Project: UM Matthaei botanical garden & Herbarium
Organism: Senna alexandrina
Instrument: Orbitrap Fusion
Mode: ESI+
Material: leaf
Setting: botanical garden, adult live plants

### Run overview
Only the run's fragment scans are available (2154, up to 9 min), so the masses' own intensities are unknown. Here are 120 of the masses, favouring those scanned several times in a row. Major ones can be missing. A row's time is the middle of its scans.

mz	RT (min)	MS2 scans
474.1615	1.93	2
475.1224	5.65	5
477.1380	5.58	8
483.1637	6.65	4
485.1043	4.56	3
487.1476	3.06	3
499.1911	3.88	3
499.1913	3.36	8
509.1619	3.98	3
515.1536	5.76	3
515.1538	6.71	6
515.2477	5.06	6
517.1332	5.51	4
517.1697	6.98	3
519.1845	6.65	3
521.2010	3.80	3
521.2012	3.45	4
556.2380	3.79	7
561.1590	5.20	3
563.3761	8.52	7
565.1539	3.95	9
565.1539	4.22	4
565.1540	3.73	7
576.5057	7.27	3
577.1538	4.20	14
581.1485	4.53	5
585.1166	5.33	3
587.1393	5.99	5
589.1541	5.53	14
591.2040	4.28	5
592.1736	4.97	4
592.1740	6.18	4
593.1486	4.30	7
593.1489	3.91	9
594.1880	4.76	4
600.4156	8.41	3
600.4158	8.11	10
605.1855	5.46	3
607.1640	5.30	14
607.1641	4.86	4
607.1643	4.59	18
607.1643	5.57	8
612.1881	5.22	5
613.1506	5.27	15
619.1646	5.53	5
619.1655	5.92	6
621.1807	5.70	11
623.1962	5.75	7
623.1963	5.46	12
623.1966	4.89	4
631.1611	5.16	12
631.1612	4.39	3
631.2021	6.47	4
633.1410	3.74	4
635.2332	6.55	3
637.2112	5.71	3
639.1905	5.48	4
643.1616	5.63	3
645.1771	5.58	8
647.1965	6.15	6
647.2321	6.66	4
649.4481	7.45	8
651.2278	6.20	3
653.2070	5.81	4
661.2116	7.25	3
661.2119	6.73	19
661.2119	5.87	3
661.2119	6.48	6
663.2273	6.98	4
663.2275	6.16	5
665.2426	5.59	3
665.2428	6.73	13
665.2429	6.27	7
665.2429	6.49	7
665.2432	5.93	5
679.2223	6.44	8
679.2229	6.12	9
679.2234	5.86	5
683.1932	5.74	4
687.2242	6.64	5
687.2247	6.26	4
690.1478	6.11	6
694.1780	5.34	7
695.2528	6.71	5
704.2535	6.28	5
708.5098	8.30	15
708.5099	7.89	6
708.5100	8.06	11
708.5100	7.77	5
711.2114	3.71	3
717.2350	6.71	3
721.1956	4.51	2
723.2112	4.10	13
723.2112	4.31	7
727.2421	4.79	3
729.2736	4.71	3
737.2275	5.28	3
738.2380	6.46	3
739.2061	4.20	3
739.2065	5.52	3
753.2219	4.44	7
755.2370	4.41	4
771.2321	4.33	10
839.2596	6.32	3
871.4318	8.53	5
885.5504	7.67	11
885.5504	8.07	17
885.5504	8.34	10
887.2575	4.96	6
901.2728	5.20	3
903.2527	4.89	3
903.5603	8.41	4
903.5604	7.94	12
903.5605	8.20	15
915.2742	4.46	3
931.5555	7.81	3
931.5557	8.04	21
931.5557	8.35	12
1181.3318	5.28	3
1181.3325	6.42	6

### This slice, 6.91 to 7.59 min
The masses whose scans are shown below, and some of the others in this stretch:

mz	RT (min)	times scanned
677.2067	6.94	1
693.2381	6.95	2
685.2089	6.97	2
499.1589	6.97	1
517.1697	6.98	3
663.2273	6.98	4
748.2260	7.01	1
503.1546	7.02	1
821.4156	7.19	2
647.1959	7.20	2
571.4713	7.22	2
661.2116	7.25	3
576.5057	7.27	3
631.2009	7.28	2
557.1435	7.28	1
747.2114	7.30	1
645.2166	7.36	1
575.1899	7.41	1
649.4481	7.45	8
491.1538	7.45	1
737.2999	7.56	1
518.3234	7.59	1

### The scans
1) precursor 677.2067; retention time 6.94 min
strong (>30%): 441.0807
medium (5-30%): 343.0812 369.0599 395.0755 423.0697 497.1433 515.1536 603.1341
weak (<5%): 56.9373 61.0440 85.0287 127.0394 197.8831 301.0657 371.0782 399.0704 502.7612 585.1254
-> Mass differences fit C6H10O5 to 515.1536, C6H12O6 to 497.1433. Ranked ion formulas (unconfirmed): C32H37O16+ 0.89; C30H38NaO16+ 0.10. The first would be C32H36O16 as [M+H]+. If C32H37O16+: assigned ions: 603.1341 C28H27O15+, 515.1536 C26H27O11+, 497.1433 C26H25O10+, 441.0807 C22H17O10+, 423.0697 C22H15O9+, 395.0755 C21H15O8+, 369.0599 C19H13O8+, 343.0812 C18H15O7+.

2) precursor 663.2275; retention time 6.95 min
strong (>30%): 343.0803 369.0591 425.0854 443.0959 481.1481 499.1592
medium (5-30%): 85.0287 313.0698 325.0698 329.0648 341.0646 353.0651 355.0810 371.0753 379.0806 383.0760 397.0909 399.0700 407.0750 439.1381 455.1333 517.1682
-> C32H39O15+; most likely C32H38O15 as [M+H]+. No structure assigned. Confidence 0.98.
Assigned peaks: 85.0287 = C4H5O2+ | 325.0698 = C18H13O6+ | 329.0648 = C17H13O7+ | 341.0646 = C18H13O7+ | 343.0803 = C18H15O7+ | 353.0651 = C19H13O7+ | 355.0810 = C19H15O7+ | 369.0591 = C19H13O8+ | 371.0753 = C19H15O8+ | 379.0806 = C21H15O7+ | 383.0760 = C20H15O8+ | 397.0909 = C21H17O8+ | 399.0700 = C20H15O9+ | 425.0854 = C22H17O9+ | 439.1381 = C24H23O8+ | 443.0959 = C22H19O10+ | 455.1333 = C24H23O9+ | 481.1481 = C26H25O9+ | 499.1592 = C26H27O10+

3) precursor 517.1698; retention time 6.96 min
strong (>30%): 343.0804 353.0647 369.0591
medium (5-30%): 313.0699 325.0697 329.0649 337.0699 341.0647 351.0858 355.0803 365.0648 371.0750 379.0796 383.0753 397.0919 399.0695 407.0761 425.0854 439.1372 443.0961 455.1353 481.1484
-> C26H29O11+; most likely C26H28O11 as [M+H]+. No structure assigned. Confidence 0.89.
Assigned peaks: 325.0697 = C18H13O6+ | 329.0649 = C17H13O7+ | 337.0699 = C19H13O6+ | 341.0647 = C18H13O7+ | 343.0804 = C18H15O7+ | 351.0858 = C20H15O6+ | 353.0647 = C19H13O7+ | 355.0803 = C19H15O7+ | 369.0591 = C19H13O8+ | 371.0750 = C19H15O8+ | 383.0753 = C20H15O8+ | 397.0919 = C21H17O8+ | 399.0695 = C20H15O9+ | 439.1372 = C24H23O8+ (C2H6O3 lost) | 443.0961 = C22H19O10+ (C4H10O lost) | 455.1353 = C24H23O9+ (C2H6O2 lost) | 481.1484 = C26H25O9+ (2 H2O lost)

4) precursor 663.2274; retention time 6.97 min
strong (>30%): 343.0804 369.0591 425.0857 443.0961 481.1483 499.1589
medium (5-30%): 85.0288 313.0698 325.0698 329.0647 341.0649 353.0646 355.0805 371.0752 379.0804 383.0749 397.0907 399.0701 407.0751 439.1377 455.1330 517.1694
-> C32H39O15+; most likely C32H38O15 as [M+H]+. No structure assigned. Confidence 0.98.
Assigned peaks: 85.0288 = C4H5O2+ | 325.0698 = C18H13O6+ | 329.0647 = C17H13O7+ | 341.0649 = C18H13O7+ | 343.0804 = C18H15O7+ | 353.0646 = C19H13O7+ | 355.0805 = C19H15O7+ | 369.0591 = C19H13O8+ | 371.0752 = C19H15O8+ | 379.0804 = C21H15O7+ | 383.0749 = C20H15O8+ | 397.0907 = C21H17O8+ | 399.0701 = C20H15O9+ | 425.0857 = C22H17O9+ | 439.1377 = C24H23O8+ | 443.0961 = C22H19O10+ | 455.1330 = C24H23O9+ | 481.1483 = C26H25O9+ | 499.1589 = C26H27O10+ | 517.1694 = C26H29O11+

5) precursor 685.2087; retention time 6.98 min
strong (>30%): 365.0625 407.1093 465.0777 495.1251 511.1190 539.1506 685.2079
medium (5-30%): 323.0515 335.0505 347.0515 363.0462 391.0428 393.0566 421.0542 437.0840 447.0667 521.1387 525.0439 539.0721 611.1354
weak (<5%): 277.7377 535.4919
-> Appears at about the same time as scan 2, and the two masses fit one molecule, C32H38O15, as [M+H]+ there and [M+Na]+ here. So this ion is probably C32H38NaO15+.
Assigned peaks: 323.0515 = C16H12NaO6+ | 347.0515 = C18H12NaO6+ | 365.0625 = C18H14NaO7+ | 391.0428 = C19H12NaO8+ | 393.0566 = C19H14NaO8+ | 407.1093 = C21H20NaO7+ | 421.0542 = C20H14NaO9+ | 437.0840 = C21H18NaO9+ | 465.0777 = C22H18NaO10+ | 495.1251 = C24H24NaO10+ | 511.1190 = C24H24NaO11+ | 539.1506 = C26H28NaO11+ | 611.1354 = C28H28NaO14+ (C4H10O lost) | 685.2079 = precursor

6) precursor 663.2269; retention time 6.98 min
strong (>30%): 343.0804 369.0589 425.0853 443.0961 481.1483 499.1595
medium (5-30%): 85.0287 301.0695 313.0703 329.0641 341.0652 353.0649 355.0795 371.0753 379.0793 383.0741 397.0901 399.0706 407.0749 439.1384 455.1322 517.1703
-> C32H39O15+; most likely C32H38O15 as [M+H]+. No structure assigned. Confidence 0.98.
Assigned peaks: 85.0287 = C4H5O2+ | 301.0695 = C16H13O6+ | 341.0652 = C18H13O7+ | 343.0804 = C18H15O7+ | 353.0649 = C19H13O7+ | 371.0753 = C19H15O8+ | 397.0901 = C21H17O8+ | 399.0706 = C20H15O9+ | 425.0853 = C22H17O9+ | 439.1384 = C24H23O8+ | 443.0961 = C22H19O10+ | 455.1322 = C24H23O9+ | 481.1483 = C26H25O9+ | 499.1595 = C26H27O10+ | 517.1703 = C26H29O11+

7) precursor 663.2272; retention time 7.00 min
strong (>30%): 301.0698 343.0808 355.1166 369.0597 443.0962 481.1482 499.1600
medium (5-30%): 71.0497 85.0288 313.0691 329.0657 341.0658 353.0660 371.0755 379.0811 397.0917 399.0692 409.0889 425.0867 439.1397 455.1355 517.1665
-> C32H39O15+; most likely C32H38O15 as [M+H]+. No structure assigned. Confidence 0.96.
Assigned peaks: 71.0497 = C4H7O+ | 85.0288 = C4H5O2+ | 301.0698 = C16H13O6+ | 329.0657 = C17H13O7+ | 341.0658 = C18H13O7+ | 343.0808 = C18H15O7+ | 353.0660 = C19H13O7+ | 355.1166 = C20H19O6+ | 369.0597 = C19H13O8+ | 371.0755 = C19H15O8+ | 379.0811 = C21H15O7+ | 397.0917 = C21H17O8+ | 425.0867 = C22H17O9+ | 439.1397 = C24H23O8+ | 443.0962 = C22H19O10+ | 455.1355 = C24H23O9+ | 481.1482 = C26H25O9+ | 499.1600 = C26H27O10+

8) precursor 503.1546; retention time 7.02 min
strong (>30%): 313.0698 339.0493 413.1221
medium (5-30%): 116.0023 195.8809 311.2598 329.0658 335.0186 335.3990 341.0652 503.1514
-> Ion formula probably C25H27O11+. This scan alone may not settle the call. Confidence 0.79.
Assigned peaks: 329.0658 = C17H13O7+ | 339.0493 = C18H11O7+ | 341.0652 = C18H13O7+ | 413.1221 = C22H21O8+ (C3H6O3 lost) | 503.1514 = precursor

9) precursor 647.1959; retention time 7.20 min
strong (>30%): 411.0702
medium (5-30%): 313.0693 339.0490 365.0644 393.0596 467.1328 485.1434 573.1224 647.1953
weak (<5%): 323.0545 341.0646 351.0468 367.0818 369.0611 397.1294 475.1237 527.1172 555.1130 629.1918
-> Ion formula probably C31H35O15+. Confidence 0.58.
Assigned peaks: 339.0490 = C18H11O7+ | 365.0644 = C20H13O7+ | 393.0596 = C21H13O8+ | 411.0702 = C21H15O9+ | 467.1328 = C25H23O9+ | 485.1434 = C25H25O10+ | 573.1224 = C27H25O14+ (C4H10O lost) | 647.1953 = precursor

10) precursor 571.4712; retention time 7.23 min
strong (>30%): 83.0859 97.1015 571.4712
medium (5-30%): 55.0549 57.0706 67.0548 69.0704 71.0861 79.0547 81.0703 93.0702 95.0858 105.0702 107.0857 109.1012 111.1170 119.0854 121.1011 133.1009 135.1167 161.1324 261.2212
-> Composition C37H63O4+; not identified further. Confidence 0.99. Class: Glycerolipids.
Assigned peaks: 55.0549 = C4H7+ | 57.0706 = C4H9+ | 67.0548 = C5H7+ | 69.0704 = C5H9+ | 71.0861 = C5H11+ | 79.0547 = C6H7+ | 81.0703 = C6H9+ | 83.0859 = C6H11+ | 93.0702 = C7H9+ | 95.0858 = C7H11+ | 97.1015 = C7H13+ | 105.0702 = C8H9+ | 107.0857 = C8H11+ | 109.1012 = C8H13+ | 111.1170 = C8H15+ | 119.0854 = C9H11+ | 121.1011 = C9H13+ | 133.1009 = C10H13+ | 135.1167 = C10H15+ | 161.1324 = C12H17+ | 261.2212 = C18H29O+ | 571.4712 = precursor

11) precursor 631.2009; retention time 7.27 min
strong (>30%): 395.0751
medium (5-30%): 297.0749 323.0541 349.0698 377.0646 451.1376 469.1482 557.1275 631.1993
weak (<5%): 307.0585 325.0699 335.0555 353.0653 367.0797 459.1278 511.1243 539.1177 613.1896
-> C31H35O14+; most likely C31H34O14 as [M+H]+. No structure assigned. Confidence 0.74.
Assigned peaks: 297.0749 = C17H13O5+ | 323.0541 = C18H11O6+ | 349.0698 = C20H13O6+ | 377.0646 = C21H13O7+ | 395.0751 = C21H15O8+ | 451.1376 = C25H23O8+ | 469.1482 = C25H25O9+ | 557.1275 = C27H25O13+ (C4H10O lost) | 631.1993 = precursor

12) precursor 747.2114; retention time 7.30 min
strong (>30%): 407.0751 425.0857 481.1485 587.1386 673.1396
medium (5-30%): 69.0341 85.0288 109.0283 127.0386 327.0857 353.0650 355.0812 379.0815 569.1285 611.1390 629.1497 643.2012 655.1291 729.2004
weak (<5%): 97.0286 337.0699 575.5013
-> Ranked ion formulas (unconfirmed): C35H39O18+ 0.86. The first would be C35H38O18 as [M+H]+. If C35H39O18+: fragment formulas: 729.2004 C35H37O17+, 673.1396 C31H29O17+, 643.2012 C32H35O14+, 629.1497 C30H29O15+, 611.1390 C30H27O14+, 587.1386 C28H27O14+, 569.1285 C28H25O13+, 481.1485 C26H25O9+, 425.0857 C22H17O9+, 407.0751 C22H15O8+, 379.0815 C21H15O7+, 355.0812 C19H15O7+, 353.0650 C19H13O7+, 337.0699 C19H13O6+, 327.0857 C18H15O6+, 127.0386 C6H7O3+, 109.0283 C6H5O2+, 97.0286 C5H5O2+, 85.0288 C4H5O2+, 69.0341 C4H5O+.

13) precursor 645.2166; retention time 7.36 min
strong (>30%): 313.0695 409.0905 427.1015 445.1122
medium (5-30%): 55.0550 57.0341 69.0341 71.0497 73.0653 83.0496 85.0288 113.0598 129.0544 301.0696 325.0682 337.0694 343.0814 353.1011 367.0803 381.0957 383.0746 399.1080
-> Ion formula probably C32H37O14+. Confidence 0.63.
Assigned peaks: 55.0550 = C4H7+ | 57.0341 = C3H5O+ | 69.0341 = C4H5O+ | 71.0497 = C4H7O+ | 73.0653 = C4H9O+ | 83.0496 = C5H7O+ | 85.0288 = C4H5O2+ | 113.0598 = C6H9O2+ | 129.0544 = C6H9O3+ | 301.0696 = C16H13O6+ | 337.0694 = C19H13O6+ | 343.0814 = C18H15O7+ | 353.1011 = C20H17O6+ | 367.0803 = C20H15O7+ | 381.0957 = C21H17O7+ | 383.0746 = C20H15O8+ | 399.1080 = C21H19O8+ | 409.0905 = C22H17O8+ | 427.1015 = C22H19O9+ | 445.1122 = C22H21O10+

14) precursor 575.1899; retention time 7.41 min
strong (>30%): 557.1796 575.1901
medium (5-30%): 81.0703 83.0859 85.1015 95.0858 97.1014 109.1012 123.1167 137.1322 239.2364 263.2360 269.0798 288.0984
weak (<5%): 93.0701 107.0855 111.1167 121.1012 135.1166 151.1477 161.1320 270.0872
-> The ion at 288.0984 would be the monomer if this is a proton-bound dimer. Mass differences fit H2O to 557.1796. Ranked ion formulas (unconfirmed): C32H31O10+ 0.62; C30H32NaO10+ 0.16; C26H36ClO12+ 0.12. If C32H31O10+: peaks explained: 557.1796 C32H29O9+, 269.0798 C16H13O4+, 161.1320 C12H17+, 151.1477 C11H19+, 137.1322 C10H17+, 135.1166 C10H15+, 123.1167 C9H15+, 121.1012 C9H13+, 111.1167 C8H15+, 109.1012 C8H13+, 107.0855 C8H11+, 97.1014 C7H13+, 95.0858 C7H11+, 93.0701 C7H9+, 85.1015 C6H13+, 83.0859 C6H11+, 81.0703 C6H9+.

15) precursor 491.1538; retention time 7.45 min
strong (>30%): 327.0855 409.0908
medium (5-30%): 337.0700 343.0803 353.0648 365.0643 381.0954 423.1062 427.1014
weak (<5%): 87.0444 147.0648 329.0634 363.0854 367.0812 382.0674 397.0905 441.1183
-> C24H27O11+; most likely C24H26O11 as [M+H]+. No structure assigned. Confidence 0.95.
Assigned peaks: 327.0855 = C18H15O6+ | 343.0803 = C18H15O7+ | 381.0954 = C21H17O7+ | 409.0908 = C22H17O8+ | 423.1062 = C23H19O8+ | 427.1014 = C22H19O9+

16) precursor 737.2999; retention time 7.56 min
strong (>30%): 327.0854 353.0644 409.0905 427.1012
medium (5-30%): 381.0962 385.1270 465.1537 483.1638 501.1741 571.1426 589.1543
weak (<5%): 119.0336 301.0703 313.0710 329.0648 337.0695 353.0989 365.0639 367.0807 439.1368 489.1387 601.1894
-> Formula only (level 4): C30H49N4O15P, [M+H]+.
Assigned peaks: 409.0905 = C15H22O11P+ | 465.1537 = C19H30O11P+

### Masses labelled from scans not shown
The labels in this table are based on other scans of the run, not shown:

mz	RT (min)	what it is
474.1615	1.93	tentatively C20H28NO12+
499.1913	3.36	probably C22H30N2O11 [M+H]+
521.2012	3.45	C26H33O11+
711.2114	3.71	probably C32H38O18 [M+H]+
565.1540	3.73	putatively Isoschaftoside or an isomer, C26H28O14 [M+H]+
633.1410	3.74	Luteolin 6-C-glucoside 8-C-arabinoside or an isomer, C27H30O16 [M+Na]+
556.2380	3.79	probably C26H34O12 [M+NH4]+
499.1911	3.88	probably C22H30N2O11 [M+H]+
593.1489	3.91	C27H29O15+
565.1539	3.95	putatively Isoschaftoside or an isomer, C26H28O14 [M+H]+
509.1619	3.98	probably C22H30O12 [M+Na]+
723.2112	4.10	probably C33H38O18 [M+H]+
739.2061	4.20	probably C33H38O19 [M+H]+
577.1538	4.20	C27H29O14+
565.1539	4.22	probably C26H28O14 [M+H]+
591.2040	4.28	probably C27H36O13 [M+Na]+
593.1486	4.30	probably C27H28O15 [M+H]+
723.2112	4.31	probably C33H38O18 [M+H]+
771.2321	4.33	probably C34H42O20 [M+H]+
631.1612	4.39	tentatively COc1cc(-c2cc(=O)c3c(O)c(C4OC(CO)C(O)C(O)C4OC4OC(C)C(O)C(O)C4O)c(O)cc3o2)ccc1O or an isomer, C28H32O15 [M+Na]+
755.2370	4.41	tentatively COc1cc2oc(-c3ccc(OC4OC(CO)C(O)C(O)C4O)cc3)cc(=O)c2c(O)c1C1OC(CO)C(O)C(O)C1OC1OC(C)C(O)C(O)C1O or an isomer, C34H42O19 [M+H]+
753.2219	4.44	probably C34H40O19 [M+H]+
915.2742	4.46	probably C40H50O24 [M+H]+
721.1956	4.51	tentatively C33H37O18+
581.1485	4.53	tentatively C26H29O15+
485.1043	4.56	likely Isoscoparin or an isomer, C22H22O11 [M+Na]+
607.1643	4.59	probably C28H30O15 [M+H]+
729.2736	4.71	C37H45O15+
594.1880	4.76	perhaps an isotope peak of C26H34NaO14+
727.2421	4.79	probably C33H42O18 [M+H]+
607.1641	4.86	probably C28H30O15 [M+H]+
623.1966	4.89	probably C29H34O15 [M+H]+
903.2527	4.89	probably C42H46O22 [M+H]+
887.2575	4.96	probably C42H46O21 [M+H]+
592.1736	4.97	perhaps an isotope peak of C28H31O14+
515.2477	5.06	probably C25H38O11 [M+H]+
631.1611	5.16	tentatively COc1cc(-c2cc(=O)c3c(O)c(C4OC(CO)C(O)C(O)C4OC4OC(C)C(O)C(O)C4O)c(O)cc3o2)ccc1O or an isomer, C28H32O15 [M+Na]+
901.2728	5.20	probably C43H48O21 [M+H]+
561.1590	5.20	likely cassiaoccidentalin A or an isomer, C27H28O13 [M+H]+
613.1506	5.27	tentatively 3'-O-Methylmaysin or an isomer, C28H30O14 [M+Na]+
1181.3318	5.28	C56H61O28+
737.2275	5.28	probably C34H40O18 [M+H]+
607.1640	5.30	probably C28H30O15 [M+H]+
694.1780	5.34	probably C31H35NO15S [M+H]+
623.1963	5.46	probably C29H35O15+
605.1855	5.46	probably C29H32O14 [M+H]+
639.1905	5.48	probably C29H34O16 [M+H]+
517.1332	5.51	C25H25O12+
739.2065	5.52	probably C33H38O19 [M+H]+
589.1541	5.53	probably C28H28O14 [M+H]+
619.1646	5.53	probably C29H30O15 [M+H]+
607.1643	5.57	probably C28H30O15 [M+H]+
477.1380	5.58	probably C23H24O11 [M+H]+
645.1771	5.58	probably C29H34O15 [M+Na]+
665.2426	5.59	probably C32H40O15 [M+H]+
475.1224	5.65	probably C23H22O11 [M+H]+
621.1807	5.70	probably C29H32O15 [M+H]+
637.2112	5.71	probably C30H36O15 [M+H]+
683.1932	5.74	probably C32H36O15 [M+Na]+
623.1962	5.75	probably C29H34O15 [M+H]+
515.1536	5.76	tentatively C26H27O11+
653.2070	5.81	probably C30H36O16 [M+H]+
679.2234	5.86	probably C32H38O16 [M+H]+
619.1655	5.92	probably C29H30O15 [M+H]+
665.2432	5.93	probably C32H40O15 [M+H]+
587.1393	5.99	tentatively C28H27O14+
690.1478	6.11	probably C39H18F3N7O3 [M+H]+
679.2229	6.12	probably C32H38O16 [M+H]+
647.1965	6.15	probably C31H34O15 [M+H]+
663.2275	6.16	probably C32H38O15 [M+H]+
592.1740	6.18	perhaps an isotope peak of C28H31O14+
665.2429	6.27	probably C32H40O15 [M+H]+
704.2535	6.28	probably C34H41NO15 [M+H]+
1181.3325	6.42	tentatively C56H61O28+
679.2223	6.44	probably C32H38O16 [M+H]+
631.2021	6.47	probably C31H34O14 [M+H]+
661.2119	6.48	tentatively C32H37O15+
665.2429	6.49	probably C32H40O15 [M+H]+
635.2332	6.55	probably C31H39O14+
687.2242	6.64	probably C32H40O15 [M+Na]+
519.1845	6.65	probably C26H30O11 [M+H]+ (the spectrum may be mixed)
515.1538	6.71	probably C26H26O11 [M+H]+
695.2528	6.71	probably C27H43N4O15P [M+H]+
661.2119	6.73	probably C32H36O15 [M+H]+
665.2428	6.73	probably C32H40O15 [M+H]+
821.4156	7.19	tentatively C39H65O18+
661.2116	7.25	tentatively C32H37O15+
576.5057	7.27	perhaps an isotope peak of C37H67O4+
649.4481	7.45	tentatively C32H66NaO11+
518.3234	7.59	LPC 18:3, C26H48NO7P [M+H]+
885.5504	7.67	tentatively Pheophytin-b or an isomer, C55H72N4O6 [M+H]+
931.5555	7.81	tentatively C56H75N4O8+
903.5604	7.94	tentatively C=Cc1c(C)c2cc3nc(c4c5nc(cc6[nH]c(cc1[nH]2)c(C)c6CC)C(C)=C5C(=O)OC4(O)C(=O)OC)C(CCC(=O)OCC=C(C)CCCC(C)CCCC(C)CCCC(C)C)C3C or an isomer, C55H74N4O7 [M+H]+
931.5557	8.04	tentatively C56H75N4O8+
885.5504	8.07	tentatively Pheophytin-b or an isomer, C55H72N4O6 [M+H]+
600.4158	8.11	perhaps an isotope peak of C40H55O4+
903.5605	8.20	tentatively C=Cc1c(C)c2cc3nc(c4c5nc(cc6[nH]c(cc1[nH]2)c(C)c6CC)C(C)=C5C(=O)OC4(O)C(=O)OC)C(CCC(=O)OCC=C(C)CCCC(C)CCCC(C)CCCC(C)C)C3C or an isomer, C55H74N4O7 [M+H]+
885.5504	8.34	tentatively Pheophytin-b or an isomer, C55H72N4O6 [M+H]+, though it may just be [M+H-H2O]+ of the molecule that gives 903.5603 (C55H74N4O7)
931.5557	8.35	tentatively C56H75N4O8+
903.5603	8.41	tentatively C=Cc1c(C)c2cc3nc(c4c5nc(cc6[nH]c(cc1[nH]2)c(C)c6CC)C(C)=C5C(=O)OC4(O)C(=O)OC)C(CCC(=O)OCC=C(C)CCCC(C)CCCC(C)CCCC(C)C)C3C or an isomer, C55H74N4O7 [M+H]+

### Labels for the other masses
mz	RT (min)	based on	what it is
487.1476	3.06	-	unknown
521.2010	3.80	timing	probably [M+H-H2O]+ of the molecule that gives 556.2380 (C26H34O12)
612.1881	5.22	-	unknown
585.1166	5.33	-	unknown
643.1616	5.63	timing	probably [M+Na]+ of the molecule that gives 621.1807 (C29H32O15)
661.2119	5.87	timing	probably [M+H-H2O]+ of the molecule that gives 679.2234 (C32H38O16)
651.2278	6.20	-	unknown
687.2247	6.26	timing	probably [M+Na]+ of the molecule that gives 665.2429 (C32H40O15)
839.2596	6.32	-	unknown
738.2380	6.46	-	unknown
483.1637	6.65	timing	probably [M+H-2H2O]+ of the molecule that gives 519.1845 (C26H30O11)
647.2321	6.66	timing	probably [M+H-H2O]+ of the molecule that gives 665.2428 (C32H40O15)
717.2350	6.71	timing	probably [M+Na]+ of the molecule that gives 695.2528 (C27H43N4O15P)
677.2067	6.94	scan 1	unknown
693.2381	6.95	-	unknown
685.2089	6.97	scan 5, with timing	probably [M+Na]+ of the molecule that gives 663.2273 (C32H38O15)
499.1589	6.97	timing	probably [M+H-H2O]+ of the molecule that gives 517.1697 (C26H28O11)
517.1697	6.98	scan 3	probably C26H28O11 [M+H]+
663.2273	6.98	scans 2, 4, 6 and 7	probably C32H38O15 [M+H]+
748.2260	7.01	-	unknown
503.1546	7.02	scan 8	tentatively C25H27O11+
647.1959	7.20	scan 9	tentatively C31H35O15+
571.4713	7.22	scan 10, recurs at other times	C37H63O4+ (perhaps background, or a peak's tail)
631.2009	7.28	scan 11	probably C31H34O14 [M+H]+
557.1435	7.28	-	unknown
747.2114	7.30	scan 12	unknown
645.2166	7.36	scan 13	tentatively C32H37O14+
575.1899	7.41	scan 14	unknown
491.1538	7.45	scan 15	probably C24H26O11 [M+H]+
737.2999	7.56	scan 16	probably C30H49N4O15P [M+H]+
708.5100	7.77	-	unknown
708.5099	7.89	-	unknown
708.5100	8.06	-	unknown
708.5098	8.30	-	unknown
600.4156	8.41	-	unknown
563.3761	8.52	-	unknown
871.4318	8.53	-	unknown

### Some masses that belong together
- At 3.79 min, 2 masses probably come from one molecule, C26H34O12: 556.2380 [M+NH4]+ and 521.2010 [M+H-H2O]+.
- At 5.70 min, 2 masses probably come from one molecule, C29H32O15: 621.1807 [M+H]+ and 643.1616 [M+Na]+.
- At 5.86 min, 2 masses probably come from one molecule, C32H38O16: 679.2234 [M+H]+ and 661.2119 [M+H-H2O]+.
- At 6.27 min, 2 masses probably come from one molecule, C32H40O15: 665.2429 [M+H]+ and 687.2247 [M+Na]+.
- At 6.65 min, 2 masses probably come from one molecule, C26H30O11: 519.1845 [M+H]+ and 483.1637 [M+H-2H2O]+.
- At 6.71 min, 2 masses probably come from one molecule, C27H43N4O15P: 695.2528 [M+H]+ and 717.2350 [M+Na]+.
- At 6.73 min, 2 masses probably come from one molecule, C32H40O15: 665.2428 [M+H]+ and 647.2321 [M+H-H2O]+.
- At 6.98 min, 2 masses probably come from one molecule, C26H28O11: 517.1697 [M+H]+ and 499.1589 [M+H-H2O]+.
- At 6.98 min, 2 masses probably come from one molecule, C32H38O15: 663.2273 [M+H]+ and 685.2089 [M+Na]+.